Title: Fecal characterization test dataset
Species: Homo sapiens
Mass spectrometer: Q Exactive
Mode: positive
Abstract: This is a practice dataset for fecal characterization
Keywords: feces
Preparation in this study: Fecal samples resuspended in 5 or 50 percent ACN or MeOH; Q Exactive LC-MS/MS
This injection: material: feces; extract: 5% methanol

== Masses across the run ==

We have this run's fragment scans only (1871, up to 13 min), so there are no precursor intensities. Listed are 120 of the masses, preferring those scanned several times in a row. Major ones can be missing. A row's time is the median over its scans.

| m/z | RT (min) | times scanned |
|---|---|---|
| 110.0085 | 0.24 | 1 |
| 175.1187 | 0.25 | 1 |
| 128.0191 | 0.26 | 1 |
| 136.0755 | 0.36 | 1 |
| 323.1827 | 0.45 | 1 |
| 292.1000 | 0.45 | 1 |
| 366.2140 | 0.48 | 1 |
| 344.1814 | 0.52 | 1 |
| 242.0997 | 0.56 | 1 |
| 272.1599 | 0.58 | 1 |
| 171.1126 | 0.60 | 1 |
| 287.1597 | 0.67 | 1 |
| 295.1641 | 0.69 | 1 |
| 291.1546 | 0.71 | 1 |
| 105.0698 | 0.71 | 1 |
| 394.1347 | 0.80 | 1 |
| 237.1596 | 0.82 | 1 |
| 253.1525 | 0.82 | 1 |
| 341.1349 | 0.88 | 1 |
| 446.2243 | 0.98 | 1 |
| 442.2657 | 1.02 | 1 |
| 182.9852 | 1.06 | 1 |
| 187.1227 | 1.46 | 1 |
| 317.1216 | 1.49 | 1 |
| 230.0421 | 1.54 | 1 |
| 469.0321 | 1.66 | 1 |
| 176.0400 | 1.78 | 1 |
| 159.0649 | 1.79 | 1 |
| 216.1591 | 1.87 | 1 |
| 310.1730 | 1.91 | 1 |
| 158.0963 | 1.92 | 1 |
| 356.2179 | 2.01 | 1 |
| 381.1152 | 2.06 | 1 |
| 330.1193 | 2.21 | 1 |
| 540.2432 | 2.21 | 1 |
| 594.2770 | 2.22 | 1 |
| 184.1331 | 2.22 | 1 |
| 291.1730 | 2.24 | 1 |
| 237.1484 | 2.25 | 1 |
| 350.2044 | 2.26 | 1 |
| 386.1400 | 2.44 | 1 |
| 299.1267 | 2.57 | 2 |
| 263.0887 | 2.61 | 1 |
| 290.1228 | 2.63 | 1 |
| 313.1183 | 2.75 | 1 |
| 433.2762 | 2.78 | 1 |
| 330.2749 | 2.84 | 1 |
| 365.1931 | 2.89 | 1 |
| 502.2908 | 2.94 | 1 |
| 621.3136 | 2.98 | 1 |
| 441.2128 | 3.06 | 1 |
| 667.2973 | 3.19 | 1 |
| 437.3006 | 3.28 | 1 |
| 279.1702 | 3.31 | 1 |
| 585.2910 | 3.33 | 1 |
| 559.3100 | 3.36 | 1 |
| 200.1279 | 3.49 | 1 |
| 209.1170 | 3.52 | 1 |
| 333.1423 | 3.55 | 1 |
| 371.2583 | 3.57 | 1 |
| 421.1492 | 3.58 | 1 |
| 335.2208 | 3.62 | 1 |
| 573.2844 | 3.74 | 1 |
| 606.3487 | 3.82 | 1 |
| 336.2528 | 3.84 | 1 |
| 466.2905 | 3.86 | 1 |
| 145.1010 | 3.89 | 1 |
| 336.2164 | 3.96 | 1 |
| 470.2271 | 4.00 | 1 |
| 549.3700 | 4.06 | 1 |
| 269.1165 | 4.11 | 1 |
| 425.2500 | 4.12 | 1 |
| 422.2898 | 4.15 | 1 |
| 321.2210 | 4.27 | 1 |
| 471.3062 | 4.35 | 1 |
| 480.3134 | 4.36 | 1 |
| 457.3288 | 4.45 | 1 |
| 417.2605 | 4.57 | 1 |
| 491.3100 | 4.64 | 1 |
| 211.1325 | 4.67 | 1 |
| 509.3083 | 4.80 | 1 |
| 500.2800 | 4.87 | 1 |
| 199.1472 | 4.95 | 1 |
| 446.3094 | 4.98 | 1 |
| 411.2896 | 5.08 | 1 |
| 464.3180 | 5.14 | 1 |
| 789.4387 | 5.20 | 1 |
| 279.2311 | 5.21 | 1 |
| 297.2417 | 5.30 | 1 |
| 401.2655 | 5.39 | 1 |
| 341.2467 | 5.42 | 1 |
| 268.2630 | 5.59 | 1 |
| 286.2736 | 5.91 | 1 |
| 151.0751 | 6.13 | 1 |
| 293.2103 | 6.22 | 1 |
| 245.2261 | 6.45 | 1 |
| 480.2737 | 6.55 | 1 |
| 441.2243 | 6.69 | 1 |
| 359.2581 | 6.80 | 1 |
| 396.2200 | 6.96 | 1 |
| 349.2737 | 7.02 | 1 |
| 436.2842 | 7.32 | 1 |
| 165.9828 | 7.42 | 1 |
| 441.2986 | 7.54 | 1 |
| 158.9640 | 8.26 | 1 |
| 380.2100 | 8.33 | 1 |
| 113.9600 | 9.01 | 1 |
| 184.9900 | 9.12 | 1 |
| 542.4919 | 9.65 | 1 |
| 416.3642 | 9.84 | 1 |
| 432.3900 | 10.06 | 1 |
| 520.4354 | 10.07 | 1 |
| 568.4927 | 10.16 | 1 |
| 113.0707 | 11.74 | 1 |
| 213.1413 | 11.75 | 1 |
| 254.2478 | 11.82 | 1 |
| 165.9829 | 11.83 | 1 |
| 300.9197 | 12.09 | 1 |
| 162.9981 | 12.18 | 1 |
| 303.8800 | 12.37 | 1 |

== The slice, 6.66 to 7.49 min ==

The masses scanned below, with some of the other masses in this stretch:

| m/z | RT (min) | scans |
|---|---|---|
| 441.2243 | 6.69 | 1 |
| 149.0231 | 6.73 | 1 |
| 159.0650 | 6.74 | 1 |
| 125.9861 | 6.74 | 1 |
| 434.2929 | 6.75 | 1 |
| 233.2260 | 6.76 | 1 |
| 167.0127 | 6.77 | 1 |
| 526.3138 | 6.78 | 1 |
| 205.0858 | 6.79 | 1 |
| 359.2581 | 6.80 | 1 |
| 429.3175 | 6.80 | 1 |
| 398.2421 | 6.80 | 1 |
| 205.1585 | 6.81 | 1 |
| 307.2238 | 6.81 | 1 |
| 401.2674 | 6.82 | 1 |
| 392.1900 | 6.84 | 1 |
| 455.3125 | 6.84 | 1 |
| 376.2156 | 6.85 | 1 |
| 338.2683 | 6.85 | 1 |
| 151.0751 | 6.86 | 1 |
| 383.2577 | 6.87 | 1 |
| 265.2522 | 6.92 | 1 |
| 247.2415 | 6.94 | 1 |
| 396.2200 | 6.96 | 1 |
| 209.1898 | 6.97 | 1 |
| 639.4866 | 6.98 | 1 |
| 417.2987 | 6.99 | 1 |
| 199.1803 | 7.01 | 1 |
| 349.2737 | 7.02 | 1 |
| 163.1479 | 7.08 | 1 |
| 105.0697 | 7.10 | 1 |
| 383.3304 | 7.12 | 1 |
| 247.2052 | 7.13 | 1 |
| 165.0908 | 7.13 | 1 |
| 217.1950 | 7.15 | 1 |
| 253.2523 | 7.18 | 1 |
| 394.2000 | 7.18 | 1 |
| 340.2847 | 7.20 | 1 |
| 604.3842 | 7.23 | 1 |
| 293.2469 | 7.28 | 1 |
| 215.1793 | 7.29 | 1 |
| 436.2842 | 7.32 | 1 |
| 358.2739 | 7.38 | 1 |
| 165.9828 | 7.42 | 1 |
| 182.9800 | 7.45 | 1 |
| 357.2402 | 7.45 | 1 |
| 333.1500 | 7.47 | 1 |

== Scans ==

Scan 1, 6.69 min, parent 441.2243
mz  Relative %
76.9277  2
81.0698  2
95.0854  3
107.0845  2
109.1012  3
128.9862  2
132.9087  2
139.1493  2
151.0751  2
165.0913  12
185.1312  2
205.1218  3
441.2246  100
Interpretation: [M+Na]+ of C24H34O6, probably COCC(Cc1ccc(OC)c(OC)c1)C(COC)Cc1ccc(OC)c(OC)c1. A better scan would help confirm this. Confidence 0.74.
Peak formulas, by exact mass:
81.0698 C6H9+
95.0854 C7H11+
107.0845 C8H11+
109.1012 C8H13+
151.0751 C9H11O2+ (*Cc1ccc(OC)c(OC)c1)
165.0913 C10H13O2+
205.1218 C13H17O2+
441.2246 C24H34NaO6+ (precursor)
Ranked candidates for C24H34O6 [M+Na]+:
COCC(Cc1ccc(OC)c(OC)c1)C(COC)Cc1ccc(OC)c(OC)c1 (74%)
not listed (26%)

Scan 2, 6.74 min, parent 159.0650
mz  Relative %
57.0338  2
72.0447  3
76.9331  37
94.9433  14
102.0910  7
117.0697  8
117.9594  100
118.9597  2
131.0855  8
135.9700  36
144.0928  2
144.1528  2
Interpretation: Reads as inorganic or metal-containing ion. Confidence 0.80.

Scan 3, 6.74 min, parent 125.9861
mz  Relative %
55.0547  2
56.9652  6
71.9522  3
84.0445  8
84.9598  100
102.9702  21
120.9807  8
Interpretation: Likely calcium adduct ion: CaC3H4NO2+. Confidence 0.65.

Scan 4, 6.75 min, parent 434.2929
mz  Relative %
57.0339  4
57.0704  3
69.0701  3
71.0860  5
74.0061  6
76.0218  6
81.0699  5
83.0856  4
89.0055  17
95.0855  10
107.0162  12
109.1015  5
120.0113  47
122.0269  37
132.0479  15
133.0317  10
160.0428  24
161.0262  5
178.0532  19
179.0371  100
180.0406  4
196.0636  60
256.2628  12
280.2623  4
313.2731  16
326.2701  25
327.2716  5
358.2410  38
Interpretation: [M+H]+ of C22H43NO5S; a weak lead is CCCCCCCCCCCCCCCC(=O)NC(CSCC(O)CO)C(=O)O or something close to it. Confidence 0.51. Class: Carboxylic acids and derivatives.
Peak formulas, by exact mass:
71.0860 C5H11+
74.0061 C2H4NS+
76.0218 C2H6NS+
81.0699 C6H9+
83.0856 C6H11+
89.0055 C3H5OS+
95.0855 C7H11+
107.0162 C3H7O2S+
109.1015 C8H13+
120.0113 C3H6NO2S+
122.0269 C3H8NO2S+
132.0479 C5H10NOS+
133.0317 C5H9O2S+
160.0428 C6H10NO2S+
161.0262 C6H9O3S+
178.0532 C6H12NO3S+
179.0371 C6H11O4S+
196.0636 C6H14NO4S+
256.2628 C16H34NO+
280.2623 C18H34NO+
313.2731 C19H37O3+
326.2701 C19H36NO3+
358.2410 C19H36NO3S+ (C3H8O2 lost)

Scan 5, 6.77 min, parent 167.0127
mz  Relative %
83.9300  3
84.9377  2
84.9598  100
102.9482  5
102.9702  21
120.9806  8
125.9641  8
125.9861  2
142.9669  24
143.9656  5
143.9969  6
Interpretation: Reads as inorganic or metal-containing ion. Confidence 0.80.

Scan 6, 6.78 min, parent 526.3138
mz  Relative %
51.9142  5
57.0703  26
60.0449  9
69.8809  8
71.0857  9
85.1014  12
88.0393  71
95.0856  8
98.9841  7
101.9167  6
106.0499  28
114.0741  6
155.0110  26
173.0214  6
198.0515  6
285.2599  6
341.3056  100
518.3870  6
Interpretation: A weak lead: LPS 18:0, C24H48NO9P, [M+H]+. Confidence 0.67.
Peak formulas, by exact mass:
57.0703 C4H9+
60.0449 C2H6NO+
71.0857 C5H11+
85.1014 C6H13+
88.0393 C3H6NO2+
95.0856 C7H11+
98.9841 H4O4P+
106.0499 C3H8NO3+
155.0110 C3H8O5P+
173.0214 C3H10O6P+
341.3056 C21H41O3+

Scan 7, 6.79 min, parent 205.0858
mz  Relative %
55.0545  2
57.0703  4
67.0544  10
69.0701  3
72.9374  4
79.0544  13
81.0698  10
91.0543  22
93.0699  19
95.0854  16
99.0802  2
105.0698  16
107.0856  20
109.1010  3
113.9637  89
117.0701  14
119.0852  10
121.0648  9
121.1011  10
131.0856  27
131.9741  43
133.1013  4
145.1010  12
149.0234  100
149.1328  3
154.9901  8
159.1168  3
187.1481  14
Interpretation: [M+H-H2O]+ of C12H14O4, probably Monobutyl phthalate, CCCCOC(=O)c1ccccc1C(=O)O. Confidence 0.70. Class: Benzene and substituted derivatives.
Peak formulas, by exact mass:
57.0703 C4H9+ (*CCCC)
67.0544 C5H7+
79.0544 C6H7+
81.0698 C6H9+
91.0543 C7H7+
93.0699 C7H9+
105.0698 C8H9+
107.0856 C8H11+ (C4H2O3 lost)
117.0701 C9H9+ (C3H4O3 lost)
119.0852 C9H11+ (C3H2O3 lost)
121.0648 C8H9O+ (C4H4O2 lost)
121.1011 C9H13+ (C3O3 lost)
131.0856 C10H11+ (C2H2O3 lost)
133.1013 C10H13+ (C2O3 lost)
149.0234 C8H5O3+ (*C(=O)c1ccccc1C(=O)O)
Ranked candidates for C12H14O4 [M+H-H2O]+:
Monobutyl phthalate, CCCCOC(=O)c1ccccc1C(=O)O (70%)
not listed (30%)

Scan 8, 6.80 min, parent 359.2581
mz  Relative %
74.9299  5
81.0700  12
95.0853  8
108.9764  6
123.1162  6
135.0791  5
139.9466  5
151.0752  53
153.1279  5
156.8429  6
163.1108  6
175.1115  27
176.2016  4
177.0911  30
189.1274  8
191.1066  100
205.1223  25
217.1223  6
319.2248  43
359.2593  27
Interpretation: By mass alone: 153.1279 C10H17O+, 123.1162 C9H15+, 95.0853 C7H11+, 81.0700 C6H9+.

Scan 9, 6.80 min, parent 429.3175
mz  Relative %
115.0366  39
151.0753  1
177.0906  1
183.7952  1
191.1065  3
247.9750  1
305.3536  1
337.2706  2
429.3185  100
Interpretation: Ion C22H46NaO6+, likely [M+Na]+ of C22H46O6; structure open. Confidence 0.74.
Peak formulas, by exact mass:
115.0366 C3H8NaO3+
337.2706 C19H38NaO3+ (C3H8O3 lost)
429.3185 C22H46NaO6+ (precursor)

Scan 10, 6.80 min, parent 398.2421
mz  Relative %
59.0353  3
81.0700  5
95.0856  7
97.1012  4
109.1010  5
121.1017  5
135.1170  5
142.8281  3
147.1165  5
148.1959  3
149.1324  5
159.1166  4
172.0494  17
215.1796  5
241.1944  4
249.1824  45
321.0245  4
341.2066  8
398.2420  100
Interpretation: By mass alone: 159.1166 C12H15+, 149.1324 C11H17+, 147.1165 C11H15+, 135.1170 C10H15+, 121.1017 C9H13+, 109.1010 C8H13+, 97.1012 C7H13+, 95.0856 C7H11+, 81.0700 C6H9+.

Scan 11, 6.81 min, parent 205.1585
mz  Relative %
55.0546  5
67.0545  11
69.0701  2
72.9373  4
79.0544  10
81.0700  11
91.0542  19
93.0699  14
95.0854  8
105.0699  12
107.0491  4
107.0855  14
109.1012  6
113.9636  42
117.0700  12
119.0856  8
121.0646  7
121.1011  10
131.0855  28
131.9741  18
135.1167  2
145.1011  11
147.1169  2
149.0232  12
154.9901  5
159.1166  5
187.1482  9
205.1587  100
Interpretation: Ion formula C14H21O+; adduct and structure open. Confidence 1.00.
Peak formulas, by exact mass:
55.0546 C4H7+
67.0545 C5H7+
69.0701 C5H9+
79.0544 C6H7+
81.0700 C6H9+
91.0542 C7H7+
93.0699 C7H9+
95.0854 C7H11+
105.0699 C8H9+
107.0491 C7H7O+ (C7H14 lost)
107.0855 C8H11+ (C6H10O lost)
109.1012 C8H13+ (C6H8O lost)
117.0700 C9H9+ (C5H12O lost)
119.0856 C9H11+ (C5H10O lost)
121.0646 C8H9O+ (C6H12 lost)
121.1011 C9H13+ (C5H8O lost)
131.0855 C10H11+ (C4H10O lost)
135.1167 C10H15+ (C4H6O lost)
145.1011 C11H13+ (C3H8O lost)
147.1169 C11H15+ (C3H6O lost)
159.1166 C12H15+ (C2H6O lost)
187.1482 C14H19+ (H2O lost)
205.1587 C14H21O+ (precursor)

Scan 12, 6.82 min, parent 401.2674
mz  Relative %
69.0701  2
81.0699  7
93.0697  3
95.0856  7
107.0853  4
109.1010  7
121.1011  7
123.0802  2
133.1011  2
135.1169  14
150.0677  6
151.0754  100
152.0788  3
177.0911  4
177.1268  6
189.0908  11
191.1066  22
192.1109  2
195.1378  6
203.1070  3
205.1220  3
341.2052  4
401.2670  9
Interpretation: Ion C25H37O4+, likely [M+H]+ of C25H36O4; structure open. Confidence 0.87. Class: Prenol lipids.
Peak formulas, by exact mass:
81.0699 C6H9+
95.0856 C7H11+
109.1010 C8H13+
121.1011 C9H13+
135.1169 C10H15+
151.0754 C9H11O2+
177.1268 C12H17O+
189.0908 C12H13O2+
191.1066 C12H15O2+
195.1378 C12H19O2+
401.2670 C25H37O4+ (precursor)
Ranked candidates for C25H36O4 [M+H]+:
11'-carboxy-gamma-tocotrienol, CC(=CCCC1(C)CCc2cc(O)c(C)c(C)c2O1)CCC=C(C)CCC(=O)O (51%)
CCCOC(=O)C(C)=CCCC(C)=CCCC1(C)CCc2cc(O)cc(C)c2O1 (8%)
not listed (41%)

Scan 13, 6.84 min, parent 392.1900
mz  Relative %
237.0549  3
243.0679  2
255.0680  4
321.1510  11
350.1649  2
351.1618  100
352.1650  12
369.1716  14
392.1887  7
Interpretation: Formula candidates: C21H30NO4S+, score 0.08.

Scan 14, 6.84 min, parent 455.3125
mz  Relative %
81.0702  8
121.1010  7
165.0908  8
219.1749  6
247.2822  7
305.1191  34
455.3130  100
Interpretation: Ion formula probably C27H44NaO4+. Another ion of the same compound would help confirm this.

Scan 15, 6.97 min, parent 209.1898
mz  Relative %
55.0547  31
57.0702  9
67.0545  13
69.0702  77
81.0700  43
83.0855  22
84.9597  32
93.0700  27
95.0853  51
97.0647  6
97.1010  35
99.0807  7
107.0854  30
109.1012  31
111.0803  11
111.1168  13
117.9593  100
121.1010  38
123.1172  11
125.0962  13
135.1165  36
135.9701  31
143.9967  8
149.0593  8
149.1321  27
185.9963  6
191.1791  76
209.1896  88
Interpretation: Ion formula C14H25O+; adduct and structure open. Confidence 1.00.
Peak formulas, by exact mass:
55.0547 C4H7+
57.0702 C4H9+
67.0545 C5H7+
69.0702 C5H9+
81.0700 C6H9+
83.0855 C6H11+
93.0700 C7H9+
95.0853 C7H11+
97.0647 C6H9O+
97.1010 C7H13+
99.0807 C6H11O+
107.0854 C8H11+
109.1012 C8H13+
111.0803 C7H11O+ (C7H14 lost)
111.1168 C8H15+ (C6H10O lost)
121.1010 C9H13+ (C5H12O lost)
123.1172 C9H15+ (C5H10O lost)
125.0962 C8H13O+ (C6H12 lost)
135.1165 C10H15+ (C4H10O lost)
149.1321 C11H17+ (C3H8O lost)
191.1791 C14H23+ (H2O lost)
209.1896 C14H25O+ (precursor)

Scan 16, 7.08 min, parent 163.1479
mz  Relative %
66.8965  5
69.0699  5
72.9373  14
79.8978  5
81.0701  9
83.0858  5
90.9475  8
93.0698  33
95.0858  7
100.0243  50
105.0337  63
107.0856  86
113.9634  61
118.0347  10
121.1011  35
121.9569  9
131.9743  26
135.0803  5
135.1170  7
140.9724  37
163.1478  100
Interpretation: Ion formula probably C12H19+.

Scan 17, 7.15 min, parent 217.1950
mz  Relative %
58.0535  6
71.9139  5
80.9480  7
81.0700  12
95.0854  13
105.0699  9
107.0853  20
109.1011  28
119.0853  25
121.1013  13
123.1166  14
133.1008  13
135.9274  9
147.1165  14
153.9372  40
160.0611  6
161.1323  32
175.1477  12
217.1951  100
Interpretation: Ion formula C16H25+; adduct and structure open. Confidence 1.00.
Peak formulas, by exact mass:
81.0700 C6H9+
95.0854 C7H11+
105.0699 C8H9+
107.0853 C8H11+
109.1011 C8H13+
119.0853 C9H11+ (C7H14 lost)
121.1013 C9H13+ (C7H12 lost)
123.1166 C9H15+ (C7H10 lost)
133.1008 C10H13+ (C6H12 lost)
147.1165 C11H15+ (C5H10 lost)
161.1323 C12H17+ (C4H8 lost)
175.1477 C13H19+ (C3H6 lost)
217.1951 C16H25+ (precursor)

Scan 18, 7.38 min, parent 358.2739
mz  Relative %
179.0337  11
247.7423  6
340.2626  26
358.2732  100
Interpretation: Ion formula probably C23H36NO2+. Confidence 0.85.
Peak formulas, by exact mass:
340.2626 C23H34NO+ (H2O lost)
358.2732 C23H36NO2+ (precursor)

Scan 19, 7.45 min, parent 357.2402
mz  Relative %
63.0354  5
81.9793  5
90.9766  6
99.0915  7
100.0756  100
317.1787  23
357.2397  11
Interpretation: By mass alone: 100.0756 C5H10NO+, 99.0915 C5H11N2+.

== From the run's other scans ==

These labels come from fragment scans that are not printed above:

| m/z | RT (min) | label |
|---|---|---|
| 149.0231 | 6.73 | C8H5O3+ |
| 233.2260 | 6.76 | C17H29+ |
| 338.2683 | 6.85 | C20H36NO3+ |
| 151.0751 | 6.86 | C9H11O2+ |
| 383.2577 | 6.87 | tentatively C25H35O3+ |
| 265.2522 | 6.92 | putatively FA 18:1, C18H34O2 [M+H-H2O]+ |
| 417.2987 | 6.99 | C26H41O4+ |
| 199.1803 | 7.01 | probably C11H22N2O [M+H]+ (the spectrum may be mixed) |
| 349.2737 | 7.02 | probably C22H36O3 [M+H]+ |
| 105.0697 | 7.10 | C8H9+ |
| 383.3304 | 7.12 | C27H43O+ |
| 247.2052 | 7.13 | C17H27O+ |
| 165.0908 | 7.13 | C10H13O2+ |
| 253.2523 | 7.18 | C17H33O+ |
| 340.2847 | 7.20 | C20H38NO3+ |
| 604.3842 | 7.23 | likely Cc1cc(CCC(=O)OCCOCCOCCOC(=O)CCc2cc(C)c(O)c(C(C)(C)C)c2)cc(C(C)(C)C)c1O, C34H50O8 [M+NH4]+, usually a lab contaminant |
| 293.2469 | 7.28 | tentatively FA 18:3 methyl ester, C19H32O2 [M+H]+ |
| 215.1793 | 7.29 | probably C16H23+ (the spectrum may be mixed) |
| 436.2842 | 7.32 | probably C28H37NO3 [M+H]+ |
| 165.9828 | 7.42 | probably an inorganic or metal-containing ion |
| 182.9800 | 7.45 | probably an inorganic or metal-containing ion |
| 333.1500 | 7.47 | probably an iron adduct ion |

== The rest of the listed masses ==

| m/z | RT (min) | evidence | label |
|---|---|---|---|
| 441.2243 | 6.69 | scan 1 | likely COCC(Cc1ccc(OC)c(OC)c1)C(COC)Cc1ccc(OC)c(OC)c1, C24H34O6 [M+Na]+ |
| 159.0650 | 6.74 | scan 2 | probably an inorganic or metal-containing ion |
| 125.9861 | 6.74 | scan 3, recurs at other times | probably a calcium adduct ion (perhaps background, or a peak's tail) |
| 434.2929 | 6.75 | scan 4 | tentatively CCCCCCCCCCCCCCCC(=O)NC(CSCC(O)CO)C(=O)O or an isomer, C22H43NO5S [M+H]+ |
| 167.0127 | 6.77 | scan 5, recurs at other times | probably an inorganic or metal-containing ion (perhaps background, or a peak's tail) |
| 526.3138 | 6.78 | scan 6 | tentatively LPS 18:0, C24H48NO9P [M+H]+ |
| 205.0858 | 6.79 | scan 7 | likely Monobutyl phthalate, C12H14O4 [M+H-H2O]+, usually a lab contaminant |
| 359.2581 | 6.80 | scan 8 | unknown |
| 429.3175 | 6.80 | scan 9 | probably C22H46O6 [M+Na]+ |
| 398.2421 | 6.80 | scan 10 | unknown |
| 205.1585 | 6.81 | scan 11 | C14H21O+ |
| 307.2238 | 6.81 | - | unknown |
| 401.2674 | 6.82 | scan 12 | probably C25H36O4 [M+H]+ |
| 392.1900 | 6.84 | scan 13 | unknown |
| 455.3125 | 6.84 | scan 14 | tentatively C27H44NaO4+ |
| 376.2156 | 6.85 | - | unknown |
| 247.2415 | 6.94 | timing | probably [M+H-2H2O]+ of the molecule that gives 265.2522 (putatively FA 18:1) |
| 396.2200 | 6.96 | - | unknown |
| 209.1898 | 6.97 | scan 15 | C14H25O+ |
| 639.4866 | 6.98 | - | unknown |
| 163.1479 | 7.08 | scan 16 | tentatively C12H19+ |
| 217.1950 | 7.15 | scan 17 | C16H25+ |
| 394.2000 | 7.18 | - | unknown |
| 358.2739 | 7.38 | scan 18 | tentatively C23H36NO2+ |
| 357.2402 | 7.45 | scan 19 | unknown |

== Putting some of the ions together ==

- At 6.92 min, 2 masses probably come from one molecule, putatively FA 18:1 (C18H34O2): 265.2522 [M+H-H2O]+ and 247.2415 [M+H-2H2O]+.